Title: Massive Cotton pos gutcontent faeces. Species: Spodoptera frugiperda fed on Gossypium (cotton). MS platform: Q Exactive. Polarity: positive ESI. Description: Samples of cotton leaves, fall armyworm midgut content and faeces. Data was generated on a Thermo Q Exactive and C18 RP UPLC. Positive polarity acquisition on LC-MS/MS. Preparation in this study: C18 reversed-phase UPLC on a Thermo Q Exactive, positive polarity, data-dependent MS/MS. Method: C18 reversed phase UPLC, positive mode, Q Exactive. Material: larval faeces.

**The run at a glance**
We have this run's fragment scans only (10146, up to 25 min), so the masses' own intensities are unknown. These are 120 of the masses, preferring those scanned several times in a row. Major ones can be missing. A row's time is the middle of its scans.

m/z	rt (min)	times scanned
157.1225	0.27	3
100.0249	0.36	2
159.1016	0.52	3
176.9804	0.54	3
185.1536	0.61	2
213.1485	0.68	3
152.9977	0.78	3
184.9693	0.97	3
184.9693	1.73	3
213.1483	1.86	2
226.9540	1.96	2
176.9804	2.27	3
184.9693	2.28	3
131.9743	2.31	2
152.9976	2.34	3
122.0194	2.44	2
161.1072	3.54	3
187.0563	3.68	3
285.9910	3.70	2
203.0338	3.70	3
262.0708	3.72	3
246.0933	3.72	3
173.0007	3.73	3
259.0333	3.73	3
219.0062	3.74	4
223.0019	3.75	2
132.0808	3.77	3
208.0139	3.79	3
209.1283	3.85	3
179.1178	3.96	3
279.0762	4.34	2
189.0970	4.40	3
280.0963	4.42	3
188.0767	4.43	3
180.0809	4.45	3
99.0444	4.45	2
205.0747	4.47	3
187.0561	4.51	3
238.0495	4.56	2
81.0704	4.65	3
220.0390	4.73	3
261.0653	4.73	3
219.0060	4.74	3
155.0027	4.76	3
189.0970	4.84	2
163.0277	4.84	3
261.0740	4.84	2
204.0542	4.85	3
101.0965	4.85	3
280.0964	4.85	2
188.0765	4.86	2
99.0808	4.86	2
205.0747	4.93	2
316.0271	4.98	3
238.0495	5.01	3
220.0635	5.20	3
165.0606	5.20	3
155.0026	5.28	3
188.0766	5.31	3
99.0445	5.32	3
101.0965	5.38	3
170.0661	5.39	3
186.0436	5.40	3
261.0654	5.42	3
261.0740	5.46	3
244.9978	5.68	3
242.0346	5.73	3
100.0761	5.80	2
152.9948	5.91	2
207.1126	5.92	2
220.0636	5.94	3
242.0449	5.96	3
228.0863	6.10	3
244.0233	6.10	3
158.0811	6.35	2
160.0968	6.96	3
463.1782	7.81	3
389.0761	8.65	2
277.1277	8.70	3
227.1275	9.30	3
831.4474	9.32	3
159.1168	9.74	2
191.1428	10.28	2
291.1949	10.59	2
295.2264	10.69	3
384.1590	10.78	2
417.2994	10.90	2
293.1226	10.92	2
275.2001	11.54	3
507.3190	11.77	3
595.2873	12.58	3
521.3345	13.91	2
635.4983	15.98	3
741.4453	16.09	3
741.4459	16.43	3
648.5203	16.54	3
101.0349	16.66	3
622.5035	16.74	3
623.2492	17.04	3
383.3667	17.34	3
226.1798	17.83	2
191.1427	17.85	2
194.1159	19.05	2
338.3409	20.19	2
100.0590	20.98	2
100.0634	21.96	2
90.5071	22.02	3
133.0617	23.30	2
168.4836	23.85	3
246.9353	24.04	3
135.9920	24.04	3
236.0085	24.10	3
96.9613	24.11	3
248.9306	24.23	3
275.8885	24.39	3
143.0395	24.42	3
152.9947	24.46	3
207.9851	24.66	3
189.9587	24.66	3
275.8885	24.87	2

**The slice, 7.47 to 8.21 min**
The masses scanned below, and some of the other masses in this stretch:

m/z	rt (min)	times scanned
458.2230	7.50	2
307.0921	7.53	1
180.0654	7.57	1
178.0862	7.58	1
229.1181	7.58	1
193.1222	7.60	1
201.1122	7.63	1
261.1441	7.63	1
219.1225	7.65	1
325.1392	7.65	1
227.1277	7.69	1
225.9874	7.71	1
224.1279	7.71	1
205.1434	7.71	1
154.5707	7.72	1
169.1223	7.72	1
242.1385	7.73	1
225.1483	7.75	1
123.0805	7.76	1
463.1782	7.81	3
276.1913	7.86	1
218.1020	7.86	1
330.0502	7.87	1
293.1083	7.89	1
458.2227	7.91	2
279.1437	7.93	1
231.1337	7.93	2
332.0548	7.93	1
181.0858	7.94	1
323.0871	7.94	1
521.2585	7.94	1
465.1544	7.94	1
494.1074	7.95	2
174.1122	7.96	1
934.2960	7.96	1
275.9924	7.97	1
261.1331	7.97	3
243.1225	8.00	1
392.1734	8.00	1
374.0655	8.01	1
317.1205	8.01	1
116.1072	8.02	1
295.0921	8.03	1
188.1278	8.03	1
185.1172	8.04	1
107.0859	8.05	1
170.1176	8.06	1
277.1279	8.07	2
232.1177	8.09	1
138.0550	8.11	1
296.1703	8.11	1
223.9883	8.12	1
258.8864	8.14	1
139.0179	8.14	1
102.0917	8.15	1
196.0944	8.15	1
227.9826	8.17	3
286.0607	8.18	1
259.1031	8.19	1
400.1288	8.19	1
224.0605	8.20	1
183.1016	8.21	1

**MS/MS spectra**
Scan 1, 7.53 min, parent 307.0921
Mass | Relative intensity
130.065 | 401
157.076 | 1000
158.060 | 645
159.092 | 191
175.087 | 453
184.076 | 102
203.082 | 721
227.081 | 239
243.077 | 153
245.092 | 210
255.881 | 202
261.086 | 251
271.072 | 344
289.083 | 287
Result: Ion C14H15N2O6+, likely [M+H]+ of C14H14N2O6; structure open. (p = 0.93).
Annotated peaks:
  289.083 C14H13N2O5+ loss of H2O
  271.072 C14H11N2O4+ loss of 2 H2O
  245.092 C13H13N2O3+ loss of CH2O3
  243.077 C13H11N2O3+ loss of CH2O2 + H2O
  227.081 C13H11N2O2+ loss of CH4O4
  203.082 C11H11N2O2+
  184.076 C12H10NO+
  175.087 C10H11N2O+
  159.092 C10H11N2+
  158.060 C10H8NO+
  157.076 C10H9N2+
  130.065 C9H8N+

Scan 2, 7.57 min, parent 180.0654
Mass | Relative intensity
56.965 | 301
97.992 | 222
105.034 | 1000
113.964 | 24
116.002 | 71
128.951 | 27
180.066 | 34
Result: Composition C9H10NO3+; not identified further. (p = 1.00). Likely class: Benzene and substituted derivatives.
Annotated peaks:
  180.066 precursor
  105.034 C7H5O+ loss of C2H5NO2

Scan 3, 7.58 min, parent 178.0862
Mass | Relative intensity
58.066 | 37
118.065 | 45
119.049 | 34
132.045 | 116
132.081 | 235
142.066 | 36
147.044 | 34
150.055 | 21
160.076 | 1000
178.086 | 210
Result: Composition C10H12NO2+; not identified further. May be an in-source fragment. (p = 1.00).
Annotated peaks:
  178.086 precursor
  160.076 C10H10NO+ loss of H2O
  132.081 C9H10N+ loss of CH2O2
  132.045 C8H6NO+ loss of C2H6O
  118.065 C8H8N+ loss of C2H4O2

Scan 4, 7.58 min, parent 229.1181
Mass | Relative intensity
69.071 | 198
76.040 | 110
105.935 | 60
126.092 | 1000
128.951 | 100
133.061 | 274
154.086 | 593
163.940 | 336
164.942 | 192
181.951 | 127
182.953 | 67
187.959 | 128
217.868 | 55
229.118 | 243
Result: Composition C10H17N2O4+; not identified further. (p = 0.98). Likely class: Carboxylic acids and derivatives.
Annotated peaks:
  229.118 precursor
  154.086 C8H12NO2+ loss of C2H5NO2
  133.061 C4H9N2O3+ loss of C6H8O
  126.092 C7H12NO+
  76.040 C2H6NO2+
  69.071 C5H9+

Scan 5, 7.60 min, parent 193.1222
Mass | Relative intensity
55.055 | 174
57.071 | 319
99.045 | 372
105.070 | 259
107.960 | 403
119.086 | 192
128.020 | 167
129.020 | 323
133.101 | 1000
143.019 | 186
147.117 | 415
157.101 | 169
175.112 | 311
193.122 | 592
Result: Composition C12H17O2+; not identified further. (p = 1.00).
Annotated peaks:
  193.122 precursor
  175.112 C12H15O+ loss of H2O
  157.101 C12H13+ loss of 2 H2O
  147.117 C11H15+ loss of CH2O2
  133.101 C10H13+ loss of C2H4O2
  119.086 C9H11+ loss of C3H6O2
  105.070 C8H9+ loss of C4H8O2
  99.045 C5H7O2+ loss of C7H10
  57.071 C4H9+
  55.055 C4H7+

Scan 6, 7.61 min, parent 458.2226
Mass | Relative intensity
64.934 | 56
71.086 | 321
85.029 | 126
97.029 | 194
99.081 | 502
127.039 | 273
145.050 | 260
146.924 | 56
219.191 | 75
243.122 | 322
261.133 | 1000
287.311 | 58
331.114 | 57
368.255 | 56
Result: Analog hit: Glucopyranoside, alpha-D-glucopyranosyl, 3-(2-methylpropanoate) | CC(C)C(=O)OC1C(O)C(CO)OC(OC2OC(CO)C(O)C(O)C2O)C1O | [M+NH4]+ | delta +28.0313 | +C2H4. Likely C18H32O12, observed as [M+NH4]+. The scaffold is a hypothesis.
Annotated peaks:
  261.133 C12H21O6+
  243.122 C12H19O5+
  145.050 C6H9O4+
  127.039 C6H7O3+
  99.081 C6H11O+
  97.029 C5H5O2+
  85.029 C4H5O2+
  71.086 C5H11+

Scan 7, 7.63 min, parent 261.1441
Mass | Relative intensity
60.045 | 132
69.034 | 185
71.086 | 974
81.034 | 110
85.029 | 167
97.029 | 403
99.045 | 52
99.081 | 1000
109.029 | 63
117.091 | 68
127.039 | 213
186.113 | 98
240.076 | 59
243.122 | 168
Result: Ion C11H21N2O5+, likely [M+H]+ of C11H20N2O5; structure open. (p = 0.98). Likely class: Carboxylic acids and derivatives.
Annotated peaks:
  186.113 C9H16NO3+ loss of C2H5NO2
  127.039 C6H7O3+
  117.091 C6H13O2+
  109.029 C6H5O2+
  99.081 C6H11O+
  99.045 C5H7O2+
  97.029 C5H5O2+
  85.029 C4H5O2+
  81.034 C5H5O+
  71.086 C5H11+
  69.034 C4H5O+
  60.045 C2H6NO+

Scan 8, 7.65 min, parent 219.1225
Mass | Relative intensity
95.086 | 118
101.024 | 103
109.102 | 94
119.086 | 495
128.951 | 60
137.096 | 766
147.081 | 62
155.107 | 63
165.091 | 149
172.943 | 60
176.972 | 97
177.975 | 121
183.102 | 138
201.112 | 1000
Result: Tentatively 4-hydroxydecanedioic acid, O=C(O)CCCCCC(O)CCC(=O)O or a related isomer (C10H18O5, [M+H]+). (p = 0.67). Likely class: Hydroxy acids and derivatives.
Annotated peaks:
  201.112 C10H17O4+ loss of H2O
  183.102 C10H15O3+ loss of 2 H2O
  165.091 C10H13O2+ loss of 3 H2O
  155.107 C9H15O2+ loss of CH2O2 + H2O
  147.081 C10H11O+
  137.096 C9H13O+
  119.086 C9H11+
  109.102 C8H13+
  101.024 C4H5O3+
  95.086 C7H11+

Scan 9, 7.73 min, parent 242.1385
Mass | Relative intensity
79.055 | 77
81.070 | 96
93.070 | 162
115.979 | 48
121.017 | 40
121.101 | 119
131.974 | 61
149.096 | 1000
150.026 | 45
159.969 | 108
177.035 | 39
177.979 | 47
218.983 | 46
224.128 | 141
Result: Composition C12H20NO4+; not identified further. (p = 1.00). Likely class: Carboxylic acids and derivatives.
Annotated peaks:
  224.128 C12H18NO3+ loss of H2O
  149.096 C10H13O+ loss of C2H7NO3
  121.101 C9H13+
  93.070 C7H9+
  81.070 C6H9+
  79.055 C6H7+

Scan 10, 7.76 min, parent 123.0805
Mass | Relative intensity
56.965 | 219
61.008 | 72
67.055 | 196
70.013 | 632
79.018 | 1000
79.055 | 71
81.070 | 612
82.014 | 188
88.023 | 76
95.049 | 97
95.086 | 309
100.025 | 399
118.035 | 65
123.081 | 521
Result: Ion C8H11O+, likely [M+H]+ of C8H10O; structure open. (p = 0.94).
Annotated peaks:
  123.081 precursor
  95.086 C7H11+ loss of CO
  95.049 C6H7O+ loss of C2H4
  81.070 C6H9+ loss of C2H2O
  79.055 C6H7+ loss of C2H4O
  79.018 C5H3O+ loss of C3H8
  67.055 C5H7+ loss of C3H4O

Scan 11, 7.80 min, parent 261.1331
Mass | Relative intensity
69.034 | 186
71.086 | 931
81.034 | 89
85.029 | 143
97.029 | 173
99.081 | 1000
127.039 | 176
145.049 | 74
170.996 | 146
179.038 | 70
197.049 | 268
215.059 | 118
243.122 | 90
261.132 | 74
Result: Composition C12H21O6+; not identified further. (p = 1.00).
Annotated peaks:
  261.132 precursor
  243.122 C12H19O5+ loss of H2O
  145.049 C6H9O4+
  127.039 C6H7O3+
  99.081 C6H11O+
  97.029 C5H5O2+
  85.029 C4H5O2+
  81.034 C5H5O+
  71.086 C5H11+
  69.034 C4H5O+

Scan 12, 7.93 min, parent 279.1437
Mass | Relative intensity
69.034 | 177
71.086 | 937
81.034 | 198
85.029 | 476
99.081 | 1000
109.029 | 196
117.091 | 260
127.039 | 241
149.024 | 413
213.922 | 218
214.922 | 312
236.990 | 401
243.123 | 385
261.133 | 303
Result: Composition C12H23O7+; not identified further. (p = 0.99).
Chance of each structure for C12H22O7 [M+H]+:
  CCCCCC(=O)OCC1OC(O)C(O)C(O)C1O 0.14
  (2,3,4,5-tetrahydroxyoxan-2-yl)methyl hexanoate, CCCCCC(=O)OCC1(O)OCC(O)C(O)C1O 0.07
  CCCCCC(=O)OC1OC(CO)C(O)C(O)C1O (in silico) 0.03
  other 0.76
Annotated peaks:
  261.133 C12H21O6+ loss of H2O
  243.123 C12H19O5+ loss of 2 H2O
  149.024 C8H5O3+
  127.039 C6H7O3+
  117.091 C6H13O2+
  109.029 C6H5O2+
  99.081 C6H11O+
  85.029 C4H5O2+
  81.034 C5H5O+
  71.086 C5H11+
  69.034 C4H5O+

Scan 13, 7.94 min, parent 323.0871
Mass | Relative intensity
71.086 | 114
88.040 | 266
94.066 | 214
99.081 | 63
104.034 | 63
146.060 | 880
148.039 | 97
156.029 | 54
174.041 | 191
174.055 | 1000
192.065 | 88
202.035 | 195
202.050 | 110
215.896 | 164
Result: Level 4: C14H14N2O7 | [M+H]+.
Annotated peaks:
  202.050 C11H8NO3+
  202.035 C7H8NO6+
  192.065 C10H10NO3+
  174.055 C10H8NO2+
  174.041 C6H8NO5+
  156.029 C6H6NO4+
  148.039 C8H6NO2+
  146.060 C9H8NO+
  104.034 C3H6NO3+
  99.081 C6H11O+
  94.066 C6H8N+
  88.040 C3H6NO2+

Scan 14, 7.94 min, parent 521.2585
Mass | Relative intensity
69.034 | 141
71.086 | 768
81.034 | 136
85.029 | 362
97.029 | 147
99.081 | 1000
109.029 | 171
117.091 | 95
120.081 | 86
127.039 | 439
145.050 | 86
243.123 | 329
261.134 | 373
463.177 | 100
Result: Composition C24H41O12+; not identified further. (p = 0.99).
Annotated peaks:
  261.134 C12H21O6+
  243.123 C12H19O5+
  145.050 C6H9O4+
  127.039 C6H7O3+
  117.091 C6H13O2+
  109.029 C6H5O2+
  99.081 C6H11O+
  97.029 C5H5O2+
  85.029 C4H5O2+
  81.034 C5H5O+
  71.086 C5H11+
  69.034 C4H5O+

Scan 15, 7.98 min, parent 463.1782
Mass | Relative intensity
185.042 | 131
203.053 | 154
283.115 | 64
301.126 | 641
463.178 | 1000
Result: Ion C18H32NaO12+, likely [M+Na]+ of C18H32O12; structure open. (p = 0.96).
Annotated peaks:
  463.178 precursor
  301.126 C12H22NaO7+
  283.115 C12H20NaO6+
  203.053 C6H12NaO6+
  185.042 C6H10NaO5+

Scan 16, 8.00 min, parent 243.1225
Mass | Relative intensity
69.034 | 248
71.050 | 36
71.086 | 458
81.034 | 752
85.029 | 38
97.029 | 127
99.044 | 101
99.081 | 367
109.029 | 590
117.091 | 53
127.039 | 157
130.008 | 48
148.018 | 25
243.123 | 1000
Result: Composition C12H19O5+; not identified further. (p = 1.00).
Annotated peaks:
  243.123 precursor
  127.039 C6H7O3+
  117.091 C6H13O2+
  109.029 C6H5O2+
  99.081 C6H11O+
  99.044 C5H7O2+
  97.029 C5H5O2+
  85.029 C4H5O2+
  81.034 C5H5O+
  71.086 C5H11+
  71.050 C4H7O+
  69.034 C4H5O+

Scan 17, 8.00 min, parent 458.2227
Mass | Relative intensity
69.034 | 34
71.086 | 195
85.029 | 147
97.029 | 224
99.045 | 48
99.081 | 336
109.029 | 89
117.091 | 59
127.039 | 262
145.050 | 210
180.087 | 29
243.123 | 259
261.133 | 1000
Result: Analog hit: Glucopyranoside, alpha-D-glucopyranosyl, 3-(2-methylpropanoate) | CC(C)C(=O)OC1C(O)C(CO)OC(OC2OC(CO)C(O)C(O)C2O)C1O | [M+NH4]+ | delta +28.0313 | +C2H4. That gives C18H32O12 ([M+NH4]+). Treat the relationship as a lead only.
Annotated peaks:
  261.133 C12H21O6+
  243.123 C12H19O5+
  145.050 C6H9O4+
  127.039 C6H7O3+
  117.091 C6H13O2+
  109.029 C6H5O2+
  99.081 C6H11O+
  99.045 C5H7O2+
  97.029 C5H5O2+
  85.029 C4H5O2+
  71.086 C5H11+
  69.034 C4H5O+

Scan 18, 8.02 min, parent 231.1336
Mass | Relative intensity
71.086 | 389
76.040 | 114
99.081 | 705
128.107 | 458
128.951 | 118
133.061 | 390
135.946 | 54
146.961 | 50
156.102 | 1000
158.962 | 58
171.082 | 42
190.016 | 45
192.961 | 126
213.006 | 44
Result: Ion C10H19N2O4+, likely [M+H]+ of C10H18N2O4; structure open. (p = 0.98). Likely class: Carboxylic acids and derivatives.
Chance of each structure for C10H18N2O4 [M+H]+:
  2-[[2-(hexanoylamino)acetyl]amino]acetic acid, CCCCCC(=O)NCC(=O)NCC(=O)O (in silico) 0.17
  other 0.83
Annotated peaks:
  156.102 C8H14NO2+ loss of C2H5NO2
  133.061 C4H9N2O3+ loss of C6H10O
  128.107 C7H14NO+
  99.081 C6H11O+
  76.040 C2H6NO2+
  71.086 C5H11+

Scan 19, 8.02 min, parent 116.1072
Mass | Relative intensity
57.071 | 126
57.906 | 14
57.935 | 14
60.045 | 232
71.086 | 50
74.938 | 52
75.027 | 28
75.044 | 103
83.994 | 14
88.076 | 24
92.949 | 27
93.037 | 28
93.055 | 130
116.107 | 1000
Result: Composition C6H14NO+; not identified further. (p = 0.92).
Annotated peaks:
  116.107 precursor
  88.076 C4H10NO+ loss of C2H4
  71.086 C5H11+ loss of CH3NO
  60.045 C2H6NO+ loss of C4H8
  57.071 C4H9+ loss of C2H5NO

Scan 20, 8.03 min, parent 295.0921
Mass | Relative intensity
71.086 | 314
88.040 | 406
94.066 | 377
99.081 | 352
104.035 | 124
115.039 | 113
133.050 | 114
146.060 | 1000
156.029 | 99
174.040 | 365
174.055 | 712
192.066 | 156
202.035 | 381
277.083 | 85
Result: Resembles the [M+H]+ spectrum of a known compound (CC(=O)NC(CC(=O)c1ccccc1N)C(=O)O, m/z 251.1026); the precursor differs by +CO2. Ion C13H15N2O6+, neutral C13H14N2O6. The scaffold is a hypothesis.
Annotated peaks:
  277.083 C13H13N2O5+ loss of H2O
  202.035 C7H8NO6+ loss of C6H7N
  192.066 C10H10NO3+
  174.055 C10H8NO2+
  174.040 C6H8NO5+
  146.060 C9H8NO+
  104.035 C3H6NO3+
  94.066 C6H8N+
  88.040 C3H6NO2+

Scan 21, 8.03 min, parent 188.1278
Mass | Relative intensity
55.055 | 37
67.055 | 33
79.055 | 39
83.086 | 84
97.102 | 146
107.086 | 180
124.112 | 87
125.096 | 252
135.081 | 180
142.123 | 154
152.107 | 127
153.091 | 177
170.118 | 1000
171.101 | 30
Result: [M+H]+ of C9H17NO3; best candidate, uncertain: 9-amino-9-oxononanoic acid, NC(=O)CCCCCCCC(=O)O. (p = 0.52). Likely class: Fatty Acyls.
Chance of each structure for C9H17NO3 [M+H]+:
  9-amino-9-oxononanoic acid, NC(=O)CCCCCCCC(=O)O 0.52
  8-amino-7-oxononanoic acid, CC(N)C(=O)CCCCCC(=O)O 0.07
  8-amino-2-methyl-8-oxooctanoic acid, CC(CCCCCC(N)=O)C(=O)O 0.05
  other 0.36
Annotated peaks:
  170.118 C9H16NO2+ loss of H2O
  153.091 C9H13O2+ loss of H2O + NH3
  152.107 C9H14NO+ loss of 2 H2O
  142.123 C8H16NO+ loss of CH2O2
  135.081 C9H11O+ loss of 2 H2O + NH3
  125.096 C8H13O+ loss of CH5NO2
  124.112 C8H14N+ loss of CH2O2 + H2O
  107.086 C8H11+
  97.102 C7H13+ loss of C2H5NO3
  83.086 C6H11+

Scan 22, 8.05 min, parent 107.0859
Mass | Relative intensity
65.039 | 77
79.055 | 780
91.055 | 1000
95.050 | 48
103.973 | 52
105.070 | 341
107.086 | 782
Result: Composition C8H11+; not identified further. May be an in-source fragment. (p = 1.00).
Annotated peaks:
  107.086 precursor
  91.055 C7H7+ loss of CH4
  79.055 C6H7+ loss of C2H4
  65.039 C5H5+ loss of C3H6

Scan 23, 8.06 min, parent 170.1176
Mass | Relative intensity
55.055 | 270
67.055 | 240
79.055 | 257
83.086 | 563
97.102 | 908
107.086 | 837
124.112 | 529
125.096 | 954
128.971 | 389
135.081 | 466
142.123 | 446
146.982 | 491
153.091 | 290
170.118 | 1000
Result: Elutes with scan 21, and the two masses fit one molecule, C9H17NO3, as [M+H]+ there and [M+H-H2O]+ here. That would make the ion C9H16NO2+.
Annotated peaks:
  170.118 precursor
  153.091 C9H13O2+ loss of NH3
  142.123 C8H16NO+ loss of CO
  135.081 C9H11O+ loss of H2O + NH3
  125.096 C8H13O+ loss of CH3NO
  124.112 C8H14N+ loss of CH2O2
  107.086 C8H11+ loss of CH5NO2
  97.102 C7H13+ loss of C2H3NO2
  83.086 C6H11+ loss of C3H5NO2
  79.055 C6H7+ loss of C3H9NO2
  67.055 C5H7+
  55.055 C4H7+

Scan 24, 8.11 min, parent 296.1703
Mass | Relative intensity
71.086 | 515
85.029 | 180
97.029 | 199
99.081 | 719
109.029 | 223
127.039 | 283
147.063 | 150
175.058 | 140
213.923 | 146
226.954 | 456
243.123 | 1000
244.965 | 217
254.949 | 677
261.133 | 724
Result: Ion C12H26NO7+, likely [M+NH4]+ of C12H22O7; structure open. (p = 0.99).
Chance of each structure for C12H22O7 [M+NH4]+:
  [(2R,3R,4S,5R)-2,3,4,5-tetrahydroxy-6-oxohexyl] hexanoate, CCCCCC(=O)OCC(O)C(O)C(O)C(O)C=O 0.10
  CCCCCC(=O)OCC1OC(O)C(O)C(O)C1O 0.08
  other 0.82
Annotated peaks:
  261.133 C12H21O6+ loss of H2O + NH3
  243.123 C12H19O5+ loss of 2 H2O + NH3
  127.039 C6H7O3+
  109.029 C6H5O2+
  99.081 C6H11O+
  97.029 C5H5O2+
  85.029 C4H5O2+
  71.086 C5H11+

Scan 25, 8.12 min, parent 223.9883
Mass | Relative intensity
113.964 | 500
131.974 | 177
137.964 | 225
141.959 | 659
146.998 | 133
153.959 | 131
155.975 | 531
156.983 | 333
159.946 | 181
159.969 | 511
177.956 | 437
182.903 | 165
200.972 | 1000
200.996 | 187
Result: Likely inorganic or metal-containing ion. (p = 0.80)

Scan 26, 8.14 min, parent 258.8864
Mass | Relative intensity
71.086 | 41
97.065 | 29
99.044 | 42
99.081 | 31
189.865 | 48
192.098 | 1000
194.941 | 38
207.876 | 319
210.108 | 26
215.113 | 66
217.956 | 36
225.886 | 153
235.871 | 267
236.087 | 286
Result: Likely iron adduct ion: Fe2C4H5NO5+. A better scan would help confirm this. (p = 0.75)

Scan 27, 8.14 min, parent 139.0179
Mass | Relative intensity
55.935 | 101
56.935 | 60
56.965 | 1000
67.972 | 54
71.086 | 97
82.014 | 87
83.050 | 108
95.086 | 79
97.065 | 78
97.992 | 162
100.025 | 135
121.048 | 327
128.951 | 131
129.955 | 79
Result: Likely inorganic or metal-containing ion. (p = 0.80)

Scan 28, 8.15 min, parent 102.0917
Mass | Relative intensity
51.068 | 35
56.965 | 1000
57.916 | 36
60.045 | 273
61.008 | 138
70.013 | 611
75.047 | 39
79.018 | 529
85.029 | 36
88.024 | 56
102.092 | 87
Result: Ion formula probably C5H12NO+. Another ion of the same compound would help confirm this. Some main peaks are unassigned, so the spectrum may be mixed.

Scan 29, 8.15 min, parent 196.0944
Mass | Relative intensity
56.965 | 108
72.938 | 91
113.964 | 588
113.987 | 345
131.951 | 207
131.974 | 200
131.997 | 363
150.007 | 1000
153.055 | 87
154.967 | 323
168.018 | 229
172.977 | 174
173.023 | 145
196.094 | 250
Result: Likely inorganic or metal-containing ion. A better scan would help confirm this. (p = 0.78)

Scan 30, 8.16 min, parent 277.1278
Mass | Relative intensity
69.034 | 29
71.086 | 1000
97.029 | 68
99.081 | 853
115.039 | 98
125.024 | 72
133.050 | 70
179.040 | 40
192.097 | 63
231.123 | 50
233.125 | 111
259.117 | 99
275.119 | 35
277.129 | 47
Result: Composition C12H21O7+; not identified further. (p = 1.00).
Annotated peaks:
  277.129 precursor
  231.123 C11H19O5+ loss of CH2O2
  133.050 C5H9O4+
  125.024 C6H5O3+
  115.039 C5H7O3+
  99.081 C6H11O+
  97.029 C5H5O2+
  71.086 C5H11+

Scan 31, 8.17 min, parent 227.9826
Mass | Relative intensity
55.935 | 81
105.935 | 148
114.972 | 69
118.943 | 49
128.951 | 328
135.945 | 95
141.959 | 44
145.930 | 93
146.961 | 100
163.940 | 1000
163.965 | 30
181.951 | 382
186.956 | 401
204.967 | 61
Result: Likely inorganic or metal-containing ion. (p = 0.80)

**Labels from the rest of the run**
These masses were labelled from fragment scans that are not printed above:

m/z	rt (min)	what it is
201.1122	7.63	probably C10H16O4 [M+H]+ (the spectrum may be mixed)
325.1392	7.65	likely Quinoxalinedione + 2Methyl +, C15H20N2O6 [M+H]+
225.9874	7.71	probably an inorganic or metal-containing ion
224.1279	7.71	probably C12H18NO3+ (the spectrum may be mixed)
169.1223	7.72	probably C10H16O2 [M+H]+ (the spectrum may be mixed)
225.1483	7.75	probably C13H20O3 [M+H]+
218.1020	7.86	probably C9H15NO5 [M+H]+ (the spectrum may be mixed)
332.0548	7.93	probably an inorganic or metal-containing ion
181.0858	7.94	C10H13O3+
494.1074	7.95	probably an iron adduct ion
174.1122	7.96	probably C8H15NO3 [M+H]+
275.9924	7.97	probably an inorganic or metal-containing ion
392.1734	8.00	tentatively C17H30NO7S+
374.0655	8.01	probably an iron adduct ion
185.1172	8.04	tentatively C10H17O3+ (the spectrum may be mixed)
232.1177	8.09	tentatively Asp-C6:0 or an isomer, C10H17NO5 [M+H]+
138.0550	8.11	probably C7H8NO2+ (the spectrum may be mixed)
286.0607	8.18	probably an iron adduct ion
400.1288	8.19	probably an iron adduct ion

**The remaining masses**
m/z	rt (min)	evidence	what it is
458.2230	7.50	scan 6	probably C18H32O12 [M+NH4]+
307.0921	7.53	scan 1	probably C14H14N2O6 [M+H]+
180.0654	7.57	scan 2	C9H10NO3+
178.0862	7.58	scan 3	C10H12NO2+
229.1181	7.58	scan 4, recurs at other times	C10H17N2O4+ (perhaps background, or a peak's tail)
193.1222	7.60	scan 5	C12H17O2+
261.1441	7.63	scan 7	probably C11H20N2O5 [M+H]+
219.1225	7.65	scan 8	tentatively 4-hydroxydecanedioic acid or an isomer, C10H18O5 [M+H]+
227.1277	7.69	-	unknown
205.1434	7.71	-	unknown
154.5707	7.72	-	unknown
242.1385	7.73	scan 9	C12H20NO4+
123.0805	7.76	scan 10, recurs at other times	probably C8H10O [M+H]+ (perhaps background, or a peak's tail)
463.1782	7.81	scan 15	probably C18H32O12 [M+Na]+
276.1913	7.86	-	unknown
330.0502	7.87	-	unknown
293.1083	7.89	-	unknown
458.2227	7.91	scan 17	probably C18H32O12 [M+NH4]+
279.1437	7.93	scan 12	C12H23O7+
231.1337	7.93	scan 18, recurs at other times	probably C10H18N2O4 [M+H]+ (perhaps background, or a peak's tail)
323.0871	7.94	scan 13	probably C14H14N2O7 [M+H]+
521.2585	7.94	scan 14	C24H41O12+
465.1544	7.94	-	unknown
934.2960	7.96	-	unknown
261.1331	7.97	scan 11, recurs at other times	C12H21O6+ (perhaps background, or a peak's tail)
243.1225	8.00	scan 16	C12H19O5+
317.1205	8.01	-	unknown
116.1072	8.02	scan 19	C6H14NO+
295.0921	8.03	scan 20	probably C13H14N2O6 [M+H]+
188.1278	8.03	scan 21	tentatively 9-amino-9-oxononanoic acid, C9H17NO3 [M+H]+
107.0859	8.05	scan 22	C8H11+
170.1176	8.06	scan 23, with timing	probably [M+H-H2O]+ of the molecule that gives 188.1278 (tentatively 9-amino-9-oxononanoic acid)
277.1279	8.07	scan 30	C12H21O7+
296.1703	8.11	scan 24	probably C12H22O7 [M+NH4]+
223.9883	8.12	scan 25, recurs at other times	probably an inorganic or metal-containing ion (perhaps background, or a peak's tail)
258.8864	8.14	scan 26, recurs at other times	probably an iron adduct ion (perhaps background, or a peak's tail)
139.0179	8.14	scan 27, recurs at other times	probably an inorganic or metal-containing ion (perhaps background, or a peak's tail)
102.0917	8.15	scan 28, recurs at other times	tentatively C5H12NO+ (the spectrum may be mixed) (perhaps background, or a peak's tail)
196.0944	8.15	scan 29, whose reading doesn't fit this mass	unknown
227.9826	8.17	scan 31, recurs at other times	probably an inorganic or metal-containing ion (perhaps background, or a peak's tail)
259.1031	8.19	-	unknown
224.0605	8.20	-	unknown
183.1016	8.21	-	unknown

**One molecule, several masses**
- At 8.03 min, 2 masses probably come from one molecule, tentatively 9-amino-9-oxononanoic acid (C9H17NO3): 188.1278 [M+H]+ and 170.1176 [M+H-H2O]+.